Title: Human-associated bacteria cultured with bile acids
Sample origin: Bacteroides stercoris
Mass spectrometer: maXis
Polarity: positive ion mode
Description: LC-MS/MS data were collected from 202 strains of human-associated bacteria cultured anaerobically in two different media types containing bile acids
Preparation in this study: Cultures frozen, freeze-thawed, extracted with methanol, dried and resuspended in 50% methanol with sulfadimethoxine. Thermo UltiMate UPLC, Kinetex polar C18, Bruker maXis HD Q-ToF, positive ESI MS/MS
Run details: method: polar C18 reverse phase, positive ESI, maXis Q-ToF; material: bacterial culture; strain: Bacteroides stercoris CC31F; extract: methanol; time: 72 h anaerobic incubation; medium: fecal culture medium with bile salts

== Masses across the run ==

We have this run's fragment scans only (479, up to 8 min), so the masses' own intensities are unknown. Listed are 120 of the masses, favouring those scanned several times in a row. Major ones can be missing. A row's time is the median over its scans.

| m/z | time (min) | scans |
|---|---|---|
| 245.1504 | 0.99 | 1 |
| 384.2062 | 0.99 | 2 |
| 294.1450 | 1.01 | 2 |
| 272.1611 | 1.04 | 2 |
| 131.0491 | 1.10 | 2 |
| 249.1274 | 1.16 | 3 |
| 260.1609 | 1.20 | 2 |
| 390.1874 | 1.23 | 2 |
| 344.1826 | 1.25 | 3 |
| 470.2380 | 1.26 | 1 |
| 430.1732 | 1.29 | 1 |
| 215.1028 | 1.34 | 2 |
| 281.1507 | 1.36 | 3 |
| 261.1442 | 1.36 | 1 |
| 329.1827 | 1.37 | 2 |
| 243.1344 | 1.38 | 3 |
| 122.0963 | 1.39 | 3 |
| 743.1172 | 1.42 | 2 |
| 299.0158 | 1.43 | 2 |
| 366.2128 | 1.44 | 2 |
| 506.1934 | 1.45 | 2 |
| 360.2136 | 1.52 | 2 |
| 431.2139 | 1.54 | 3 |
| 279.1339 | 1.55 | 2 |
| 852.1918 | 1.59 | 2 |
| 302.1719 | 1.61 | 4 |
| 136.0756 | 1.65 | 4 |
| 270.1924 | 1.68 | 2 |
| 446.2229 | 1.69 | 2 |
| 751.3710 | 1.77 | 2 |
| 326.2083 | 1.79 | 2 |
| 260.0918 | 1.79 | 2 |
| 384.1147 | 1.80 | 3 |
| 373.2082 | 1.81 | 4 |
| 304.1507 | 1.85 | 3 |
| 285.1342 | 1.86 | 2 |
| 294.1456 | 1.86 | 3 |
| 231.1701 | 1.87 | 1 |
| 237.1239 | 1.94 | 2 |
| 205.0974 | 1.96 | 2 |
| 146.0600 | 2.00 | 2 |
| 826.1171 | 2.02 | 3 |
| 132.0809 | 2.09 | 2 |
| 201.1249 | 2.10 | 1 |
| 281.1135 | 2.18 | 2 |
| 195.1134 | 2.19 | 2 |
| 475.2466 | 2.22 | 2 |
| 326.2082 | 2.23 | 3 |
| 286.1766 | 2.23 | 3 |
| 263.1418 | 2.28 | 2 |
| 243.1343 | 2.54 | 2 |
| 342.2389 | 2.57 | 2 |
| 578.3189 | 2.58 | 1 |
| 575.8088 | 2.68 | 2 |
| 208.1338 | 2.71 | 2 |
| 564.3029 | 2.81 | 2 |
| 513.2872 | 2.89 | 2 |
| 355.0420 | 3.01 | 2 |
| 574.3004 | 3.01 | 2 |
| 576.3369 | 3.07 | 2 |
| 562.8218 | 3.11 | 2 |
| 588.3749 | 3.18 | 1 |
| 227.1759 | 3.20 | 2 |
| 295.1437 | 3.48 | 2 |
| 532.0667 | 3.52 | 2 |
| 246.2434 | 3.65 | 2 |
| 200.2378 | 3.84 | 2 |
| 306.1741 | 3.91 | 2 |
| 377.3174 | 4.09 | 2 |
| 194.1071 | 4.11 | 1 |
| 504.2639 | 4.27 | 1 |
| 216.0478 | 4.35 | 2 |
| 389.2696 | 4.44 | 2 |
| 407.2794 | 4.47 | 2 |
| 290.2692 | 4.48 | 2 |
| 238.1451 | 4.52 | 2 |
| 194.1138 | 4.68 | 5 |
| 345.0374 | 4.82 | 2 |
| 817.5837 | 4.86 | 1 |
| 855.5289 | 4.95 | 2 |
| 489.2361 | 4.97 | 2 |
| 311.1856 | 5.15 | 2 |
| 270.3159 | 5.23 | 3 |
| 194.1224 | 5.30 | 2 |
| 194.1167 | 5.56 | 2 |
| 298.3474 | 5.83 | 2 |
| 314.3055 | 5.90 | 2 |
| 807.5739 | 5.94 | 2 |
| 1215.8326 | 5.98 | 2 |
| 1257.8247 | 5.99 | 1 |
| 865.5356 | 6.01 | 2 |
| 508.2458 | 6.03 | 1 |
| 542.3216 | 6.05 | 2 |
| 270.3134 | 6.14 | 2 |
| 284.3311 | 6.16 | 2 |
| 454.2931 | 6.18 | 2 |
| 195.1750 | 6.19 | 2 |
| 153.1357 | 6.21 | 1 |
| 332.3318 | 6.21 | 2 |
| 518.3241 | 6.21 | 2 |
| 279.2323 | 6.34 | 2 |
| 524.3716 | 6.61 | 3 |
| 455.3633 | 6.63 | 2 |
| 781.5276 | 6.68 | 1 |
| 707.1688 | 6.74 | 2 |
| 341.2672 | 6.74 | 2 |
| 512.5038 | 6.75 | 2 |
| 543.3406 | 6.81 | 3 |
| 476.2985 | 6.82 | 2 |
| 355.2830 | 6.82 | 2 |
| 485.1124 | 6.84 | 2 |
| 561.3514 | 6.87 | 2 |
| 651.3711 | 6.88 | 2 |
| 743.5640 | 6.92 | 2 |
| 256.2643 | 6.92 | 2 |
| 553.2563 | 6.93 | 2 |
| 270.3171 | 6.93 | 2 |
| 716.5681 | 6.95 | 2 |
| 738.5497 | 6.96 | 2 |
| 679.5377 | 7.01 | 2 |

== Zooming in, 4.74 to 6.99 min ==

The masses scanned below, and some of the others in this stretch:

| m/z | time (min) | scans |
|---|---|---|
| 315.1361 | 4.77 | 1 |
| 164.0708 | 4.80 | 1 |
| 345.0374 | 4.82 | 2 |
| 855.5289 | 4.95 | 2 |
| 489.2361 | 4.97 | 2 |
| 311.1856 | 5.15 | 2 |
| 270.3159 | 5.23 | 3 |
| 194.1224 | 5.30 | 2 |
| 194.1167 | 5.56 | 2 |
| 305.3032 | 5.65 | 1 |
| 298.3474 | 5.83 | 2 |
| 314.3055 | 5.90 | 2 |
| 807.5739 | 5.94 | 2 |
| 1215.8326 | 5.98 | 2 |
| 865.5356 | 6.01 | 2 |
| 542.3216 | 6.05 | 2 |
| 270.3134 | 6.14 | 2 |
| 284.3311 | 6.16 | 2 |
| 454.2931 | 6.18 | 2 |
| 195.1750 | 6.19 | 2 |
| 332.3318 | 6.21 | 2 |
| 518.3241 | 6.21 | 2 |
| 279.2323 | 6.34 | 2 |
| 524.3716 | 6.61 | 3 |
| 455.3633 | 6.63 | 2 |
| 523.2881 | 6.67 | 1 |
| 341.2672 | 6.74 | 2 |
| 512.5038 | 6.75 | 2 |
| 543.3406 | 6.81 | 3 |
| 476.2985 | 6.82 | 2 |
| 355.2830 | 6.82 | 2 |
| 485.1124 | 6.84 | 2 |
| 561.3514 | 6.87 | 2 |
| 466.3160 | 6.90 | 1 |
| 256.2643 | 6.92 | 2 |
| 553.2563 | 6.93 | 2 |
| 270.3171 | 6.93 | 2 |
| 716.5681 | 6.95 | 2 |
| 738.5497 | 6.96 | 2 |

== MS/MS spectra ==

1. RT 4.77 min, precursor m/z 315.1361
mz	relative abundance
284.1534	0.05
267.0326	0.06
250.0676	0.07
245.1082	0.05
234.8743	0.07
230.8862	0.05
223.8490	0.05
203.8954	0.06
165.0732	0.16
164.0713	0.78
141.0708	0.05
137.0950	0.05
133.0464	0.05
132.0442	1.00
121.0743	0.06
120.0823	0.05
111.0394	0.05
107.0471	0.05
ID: C17H19N2O4+; most likely C17H18N2O4 as [M+H]+. No structure assigned. A better scan would help confirm this.
Peak assignments: 132.0442 C8H6NO+ | 141.0708 C11H9+ | 164.0713 C9H10NO2+

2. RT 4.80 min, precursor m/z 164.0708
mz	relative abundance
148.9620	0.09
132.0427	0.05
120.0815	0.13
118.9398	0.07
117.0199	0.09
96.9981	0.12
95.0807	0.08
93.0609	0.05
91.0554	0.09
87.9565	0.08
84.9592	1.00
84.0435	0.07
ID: Neutral losses: CO2 to 120.0815. By mass alone: 120.0815 C8H10N+, 84.0435 C4H6NO+. No formula scored well. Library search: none.

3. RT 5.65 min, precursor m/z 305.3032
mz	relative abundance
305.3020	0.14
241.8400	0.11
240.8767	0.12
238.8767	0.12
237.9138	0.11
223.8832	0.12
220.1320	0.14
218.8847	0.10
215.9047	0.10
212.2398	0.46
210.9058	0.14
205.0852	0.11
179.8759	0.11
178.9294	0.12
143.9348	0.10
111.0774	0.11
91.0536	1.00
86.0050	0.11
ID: Ion formula probably C21H38N+. The selected precursor is its M+1 isotope peak.

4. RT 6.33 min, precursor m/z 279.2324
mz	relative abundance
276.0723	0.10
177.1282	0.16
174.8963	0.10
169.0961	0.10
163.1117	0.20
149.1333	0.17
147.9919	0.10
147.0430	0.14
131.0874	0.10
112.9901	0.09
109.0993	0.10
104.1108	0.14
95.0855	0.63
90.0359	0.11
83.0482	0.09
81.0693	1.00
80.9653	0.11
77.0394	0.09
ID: C18H31O2+; most likely C18H30O2 as [M+H]+. No structure assigned.
Peak assignments: 77.0394 C6H5+ | 81.0693 C6H9+ | 83.0482 C5H7O+ | 95.0855 C7H11+ | 149.1333 C11H17+ | 163.1117 C11H15O+ | 177.1282 C12H17O+

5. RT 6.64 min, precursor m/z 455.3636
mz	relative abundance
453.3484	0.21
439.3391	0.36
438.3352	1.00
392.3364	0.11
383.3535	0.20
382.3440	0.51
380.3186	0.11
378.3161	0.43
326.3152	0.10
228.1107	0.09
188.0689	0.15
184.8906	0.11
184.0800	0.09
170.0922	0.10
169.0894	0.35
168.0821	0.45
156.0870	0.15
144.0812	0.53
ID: Ion formula probably C29H47N2O2+.
Peak assignments: 144.0812 C10H10N+ | 169.0894 C12H11N+• | 378.3161 C27H40N+ (loss of C2H7NO2) | 383.3535 C27H45N+• | 438.3352 C29H44NO2+ (loss of NH3)

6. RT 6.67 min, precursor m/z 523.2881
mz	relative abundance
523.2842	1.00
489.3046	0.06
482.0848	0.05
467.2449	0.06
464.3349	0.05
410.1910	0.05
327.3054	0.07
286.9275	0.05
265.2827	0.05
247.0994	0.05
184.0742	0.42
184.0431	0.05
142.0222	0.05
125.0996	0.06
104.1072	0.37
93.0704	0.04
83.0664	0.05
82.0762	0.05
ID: By mass alone: 104.1072 C5H14NO+, 93.0704 C7H9+. No formula scored well. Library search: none.

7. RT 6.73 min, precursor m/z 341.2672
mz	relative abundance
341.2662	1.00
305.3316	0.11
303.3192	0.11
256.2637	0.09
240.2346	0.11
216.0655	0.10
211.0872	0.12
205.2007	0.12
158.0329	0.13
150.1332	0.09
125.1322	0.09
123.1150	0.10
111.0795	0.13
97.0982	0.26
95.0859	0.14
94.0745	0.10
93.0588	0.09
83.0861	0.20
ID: Ion formula probably C20H37O4+. A better scan would help confirm this.

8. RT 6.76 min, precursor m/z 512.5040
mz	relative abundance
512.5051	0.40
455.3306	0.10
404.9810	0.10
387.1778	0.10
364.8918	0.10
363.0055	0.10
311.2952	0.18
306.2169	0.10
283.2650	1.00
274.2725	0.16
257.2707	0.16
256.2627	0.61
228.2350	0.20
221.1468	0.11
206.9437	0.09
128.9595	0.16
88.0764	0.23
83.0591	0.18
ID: Ion formula probably C32H66NO3+.

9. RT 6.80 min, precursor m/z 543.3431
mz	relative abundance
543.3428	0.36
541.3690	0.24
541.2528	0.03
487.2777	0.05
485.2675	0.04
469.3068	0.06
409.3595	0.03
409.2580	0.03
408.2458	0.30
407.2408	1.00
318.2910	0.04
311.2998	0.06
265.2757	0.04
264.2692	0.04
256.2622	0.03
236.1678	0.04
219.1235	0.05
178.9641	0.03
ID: Candidate ion formulas, none certain: C31H47N2O6+ 0.14. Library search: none.

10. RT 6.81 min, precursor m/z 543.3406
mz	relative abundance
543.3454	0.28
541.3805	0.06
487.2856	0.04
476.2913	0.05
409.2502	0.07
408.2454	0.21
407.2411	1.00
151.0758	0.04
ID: Ion formula probably C29H48N2NaO6+. Another ion of the same compound would help confirm this.
Peak assignments: 151.0758 C9H11O2+ | 543.3454 C29H48N2NaO6+ (precursor)

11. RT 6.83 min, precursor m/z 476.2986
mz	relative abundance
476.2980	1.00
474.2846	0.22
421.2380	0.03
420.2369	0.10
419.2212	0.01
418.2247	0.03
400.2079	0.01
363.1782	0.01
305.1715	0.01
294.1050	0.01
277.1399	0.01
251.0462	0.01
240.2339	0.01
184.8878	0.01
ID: Ion formula probably C25H43NNaO6+. A better scan would help confirm this.

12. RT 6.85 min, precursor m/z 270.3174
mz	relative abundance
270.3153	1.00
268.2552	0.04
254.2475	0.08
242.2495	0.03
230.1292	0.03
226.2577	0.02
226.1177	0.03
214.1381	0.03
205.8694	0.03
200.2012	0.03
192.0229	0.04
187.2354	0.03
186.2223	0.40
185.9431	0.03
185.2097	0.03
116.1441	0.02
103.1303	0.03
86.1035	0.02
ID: Composition C18H40N+; not identified further. A better scan would help confirm this.
Peak assignments: 116.1441 C7H18N+ | 186.2223 C12H28N+ (loss of C6H12) | 270.3153 C18H40N+ (precursor)

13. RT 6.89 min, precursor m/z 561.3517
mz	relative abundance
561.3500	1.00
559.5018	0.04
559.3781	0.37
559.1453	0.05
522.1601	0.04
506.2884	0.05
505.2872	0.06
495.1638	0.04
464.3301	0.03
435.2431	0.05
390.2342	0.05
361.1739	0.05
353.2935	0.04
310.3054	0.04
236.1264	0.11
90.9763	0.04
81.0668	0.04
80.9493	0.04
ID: Ion formula probably C29H50N2NaO7+. A better scan would help confirm this.

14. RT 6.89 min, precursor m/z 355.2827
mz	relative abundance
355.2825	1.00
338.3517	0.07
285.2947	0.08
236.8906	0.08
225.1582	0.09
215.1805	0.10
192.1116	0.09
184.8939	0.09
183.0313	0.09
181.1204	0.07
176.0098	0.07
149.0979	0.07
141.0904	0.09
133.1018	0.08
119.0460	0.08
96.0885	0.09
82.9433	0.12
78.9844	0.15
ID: Ion formula probably C21H39O4+. A better scan would help confirm this.

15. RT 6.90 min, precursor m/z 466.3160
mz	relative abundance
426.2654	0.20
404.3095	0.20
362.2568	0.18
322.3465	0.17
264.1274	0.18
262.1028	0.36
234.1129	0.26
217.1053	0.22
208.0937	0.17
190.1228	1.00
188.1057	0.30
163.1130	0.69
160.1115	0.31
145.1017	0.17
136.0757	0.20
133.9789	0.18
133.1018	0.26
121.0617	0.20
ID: Ion formula probably C26H44NO6+.

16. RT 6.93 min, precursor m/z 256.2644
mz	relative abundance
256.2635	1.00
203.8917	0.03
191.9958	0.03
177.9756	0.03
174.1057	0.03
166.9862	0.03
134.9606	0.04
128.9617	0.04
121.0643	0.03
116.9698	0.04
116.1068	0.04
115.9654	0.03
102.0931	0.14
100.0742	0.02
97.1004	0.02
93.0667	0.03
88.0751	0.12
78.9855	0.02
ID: Composition C16H34NO+; not identified further. A better scan would help confirm this.

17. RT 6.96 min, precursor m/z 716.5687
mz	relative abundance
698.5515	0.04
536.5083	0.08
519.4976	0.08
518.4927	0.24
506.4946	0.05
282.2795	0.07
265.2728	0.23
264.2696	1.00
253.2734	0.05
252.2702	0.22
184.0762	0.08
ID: Likely the lipid HexCer 34:1;O3 (C40H77NO9, [M+H]+).
Peak assignments: 184.0762 C12H10NO+ | 264.2696 C18H34N+ | 282.2795 C18H36NO+ | 506.4946 C33H64NO2+ | 518.4927 C34H64NO2+

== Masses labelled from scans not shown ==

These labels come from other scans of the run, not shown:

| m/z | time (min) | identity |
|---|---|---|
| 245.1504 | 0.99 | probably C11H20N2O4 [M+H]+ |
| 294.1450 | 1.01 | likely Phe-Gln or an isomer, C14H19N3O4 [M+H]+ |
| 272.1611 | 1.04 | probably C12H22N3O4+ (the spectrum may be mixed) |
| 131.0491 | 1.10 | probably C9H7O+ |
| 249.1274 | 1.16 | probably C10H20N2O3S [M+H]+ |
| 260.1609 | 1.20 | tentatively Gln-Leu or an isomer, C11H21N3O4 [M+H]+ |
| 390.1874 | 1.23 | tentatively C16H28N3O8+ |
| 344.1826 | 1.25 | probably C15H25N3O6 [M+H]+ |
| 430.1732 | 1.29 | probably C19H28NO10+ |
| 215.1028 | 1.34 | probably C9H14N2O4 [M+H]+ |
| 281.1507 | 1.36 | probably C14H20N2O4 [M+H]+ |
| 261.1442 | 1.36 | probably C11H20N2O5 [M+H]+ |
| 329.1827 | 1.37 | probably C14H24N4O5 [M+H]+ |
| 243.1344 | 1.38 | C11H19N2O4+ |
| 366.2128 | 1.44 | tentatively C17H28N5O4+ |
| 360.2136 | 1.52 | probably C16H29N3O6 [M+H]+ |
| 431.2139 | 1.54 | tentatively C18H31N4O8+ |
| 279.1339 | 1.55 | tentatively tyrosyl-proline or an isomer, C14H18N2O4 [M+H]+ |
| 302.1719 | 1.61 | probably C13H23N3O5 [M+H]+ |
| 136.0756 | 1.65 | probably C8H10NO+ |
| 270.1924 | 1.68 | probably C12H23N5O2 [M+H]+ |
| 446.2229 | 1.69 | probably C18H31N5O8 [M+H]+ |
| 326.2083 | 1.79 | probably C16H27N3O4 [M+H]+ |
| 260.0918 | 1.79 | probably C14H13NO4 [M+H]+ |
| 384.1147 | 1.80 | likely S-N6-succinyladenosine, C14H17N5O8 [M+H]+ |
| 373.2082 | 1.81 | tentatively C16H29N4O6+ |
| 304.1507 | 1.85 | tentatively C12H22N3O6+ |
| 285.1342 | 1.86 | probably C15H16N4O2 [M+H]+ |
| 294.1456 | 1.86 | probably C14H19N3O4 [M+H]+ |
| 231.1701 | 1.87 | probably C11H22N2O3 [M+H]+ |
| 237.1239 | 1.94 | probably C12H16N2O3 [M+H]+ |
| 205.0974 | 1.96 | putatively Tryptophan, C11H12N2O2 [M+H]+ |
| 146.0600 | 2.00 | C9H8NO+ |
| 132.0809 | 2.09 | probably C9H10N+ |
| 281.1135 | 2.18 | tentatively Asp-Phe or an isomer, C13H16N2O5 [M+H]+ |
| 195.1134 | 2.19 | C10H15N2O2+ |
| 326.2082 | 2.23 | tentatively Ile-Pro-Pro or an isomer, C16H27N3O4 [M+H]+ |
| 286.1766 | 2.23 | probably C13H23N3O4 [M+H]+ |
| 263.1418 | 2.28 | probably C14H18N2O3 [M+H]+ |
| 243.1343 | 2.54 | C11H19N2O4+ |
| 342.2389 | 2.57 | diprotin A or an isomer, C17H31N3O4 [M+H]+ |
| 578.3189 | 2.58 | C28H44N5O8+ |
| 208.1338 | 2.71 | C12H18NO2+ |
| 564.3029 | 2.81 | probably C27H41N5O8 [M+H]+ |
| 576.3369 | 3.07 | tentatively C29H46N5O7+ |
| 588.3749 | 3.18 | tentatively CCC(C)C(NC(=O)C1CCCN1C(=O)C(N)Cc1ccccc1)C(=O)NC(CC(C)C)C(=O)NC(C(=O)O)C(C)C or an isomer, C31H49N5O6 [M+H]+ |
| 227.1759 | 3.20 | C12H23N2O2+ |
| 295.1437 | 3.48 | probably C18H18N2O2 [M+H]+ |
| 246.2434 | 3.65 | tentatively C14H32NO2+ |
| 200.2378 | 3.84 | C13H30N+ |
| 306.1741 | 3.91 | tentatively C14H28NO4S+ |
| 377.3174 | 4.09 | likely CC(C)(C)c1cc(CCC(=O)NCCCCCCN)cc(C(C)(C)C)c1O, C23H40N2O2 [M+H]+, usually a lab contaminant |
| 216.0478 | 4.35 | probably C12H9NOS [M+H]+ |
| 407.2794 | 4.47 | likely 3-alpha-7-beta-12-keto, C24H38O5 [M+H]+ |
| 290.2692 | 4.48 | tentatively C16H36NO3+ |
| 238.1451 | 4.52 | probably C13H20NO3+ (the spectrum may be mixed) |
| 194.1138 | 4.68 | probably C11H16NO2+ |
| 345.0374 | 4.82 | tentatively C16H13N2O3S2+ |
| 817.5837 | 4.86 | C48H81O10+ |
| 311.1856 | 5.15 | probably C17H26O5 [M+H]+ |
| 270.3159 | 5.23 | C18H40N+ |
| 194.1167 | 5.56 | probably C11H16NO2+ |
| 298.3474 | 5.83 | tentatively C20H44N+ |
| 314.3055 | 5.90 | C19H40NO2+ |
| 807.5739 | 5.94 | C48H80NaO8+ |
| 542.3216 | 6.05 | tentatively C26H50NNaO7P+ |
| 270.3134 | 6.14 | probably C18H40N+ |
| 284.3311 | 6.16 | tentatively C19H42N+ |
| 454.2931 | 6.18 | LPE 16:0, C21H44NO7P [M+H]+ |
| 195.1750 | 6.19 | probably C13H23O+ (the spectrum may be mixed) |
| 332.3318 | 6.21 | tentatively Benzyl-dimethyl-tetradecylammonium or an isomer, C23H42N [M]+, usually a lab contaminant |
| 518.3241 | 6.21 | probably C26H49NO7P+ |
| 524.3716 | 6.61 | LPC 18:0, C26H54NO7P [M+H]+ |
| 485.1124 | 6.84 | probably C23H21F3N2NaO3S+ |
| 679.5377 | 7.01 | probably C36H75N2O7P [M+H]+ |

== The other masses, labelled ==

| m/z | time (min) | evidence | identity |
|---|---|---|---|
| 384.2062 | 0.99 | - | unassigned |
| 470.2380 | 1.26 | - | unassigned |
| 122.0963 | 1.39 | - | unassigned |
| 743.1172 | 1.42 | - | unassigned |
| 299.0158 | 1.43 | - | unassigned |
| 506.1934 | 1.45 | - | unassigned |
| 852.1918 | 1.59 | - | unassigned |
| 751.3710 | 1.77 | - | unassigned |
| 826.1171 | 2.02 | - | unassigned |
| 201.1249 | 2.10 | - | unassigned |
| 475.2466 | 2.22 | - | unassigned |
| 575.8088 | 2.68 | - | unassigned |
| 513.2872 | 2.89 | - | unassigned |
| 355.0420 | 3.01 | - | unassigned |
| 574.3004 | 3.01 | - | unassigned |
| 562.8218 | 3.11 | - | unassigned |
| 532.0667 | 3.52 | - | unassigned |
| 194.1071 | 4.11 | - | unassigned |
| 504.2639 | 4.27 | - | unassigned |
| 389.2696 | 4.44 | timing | probably [M+H-H2O]+ of the molecule that gives 407.2794 (likely 3-alpha-7-beta-12-keto) |
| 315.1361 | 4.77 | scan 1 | probably C17H18N2O4 [M+H]+ |
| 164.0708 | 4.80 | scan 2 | unassigned |
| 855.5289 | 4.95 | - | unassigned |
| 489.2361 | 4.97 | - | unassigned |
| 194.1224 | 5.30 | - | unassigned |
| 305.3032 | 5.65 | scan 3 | perhaps an isotope peak of C21H38N+ |
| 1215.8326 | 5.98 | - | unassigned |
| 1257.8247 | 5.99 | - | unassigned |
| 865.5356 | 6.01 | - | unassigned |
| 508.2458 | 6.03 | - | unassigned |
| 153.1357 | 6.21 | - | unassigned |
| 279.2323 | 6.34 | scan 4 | probably C18H30O2 [M+H]+ |
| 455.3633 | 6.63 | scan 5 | tentatively C29H47N2O2+ |
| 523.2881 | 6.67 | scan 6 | unassigned |
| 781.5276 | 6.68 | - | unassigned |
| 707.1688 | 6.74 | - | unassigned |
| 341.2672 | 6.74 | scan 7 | tentatively C20H37O4+ |
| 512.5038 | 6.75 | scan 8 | tentatively C32H66NO3+ |
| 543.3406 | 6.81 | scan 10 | tentatively C29H48N2NaO6+ |
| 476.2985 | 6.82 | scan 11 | tentatively C25H43NNaO6+ |
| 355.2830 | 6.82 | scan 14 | tentatively C21H39O4+ |
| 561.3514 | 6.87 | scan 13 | tentatively C29H50N2NaO7+ |
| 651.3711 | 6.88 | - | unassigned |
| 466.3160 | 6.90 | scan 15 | tentatively C26H44NO6+ |
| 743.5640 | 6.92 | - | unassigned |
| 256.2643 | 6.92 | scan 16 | probably C16H34NO+ |
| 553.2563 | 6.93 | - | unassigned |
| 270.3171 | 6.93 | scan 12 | probably C18H40N+ |
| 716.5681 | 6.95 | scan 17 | likely HexCer 34:1;O3, C40H77NO9 [M+H]+ |
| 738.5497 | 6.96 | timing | probably [M+Na]+ of the molecule that gives 716.5681 (likely HexCer 34:1;O3) |

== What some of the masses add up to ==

- At 4.47 min, 2 masses probably come from one molecule, likely 3-alpha-7-beta-12-keto (C24H38O5): 407.2794 [M+H]+ and 389.2696 [M+H-H2O]+.
- At 6.95 min, 2 masses probably come from one molecule, likely HexCer 34:1;O3 (C40H77NO9): 716.5681 [M+H]+ and 738.5497 [M+Na]+.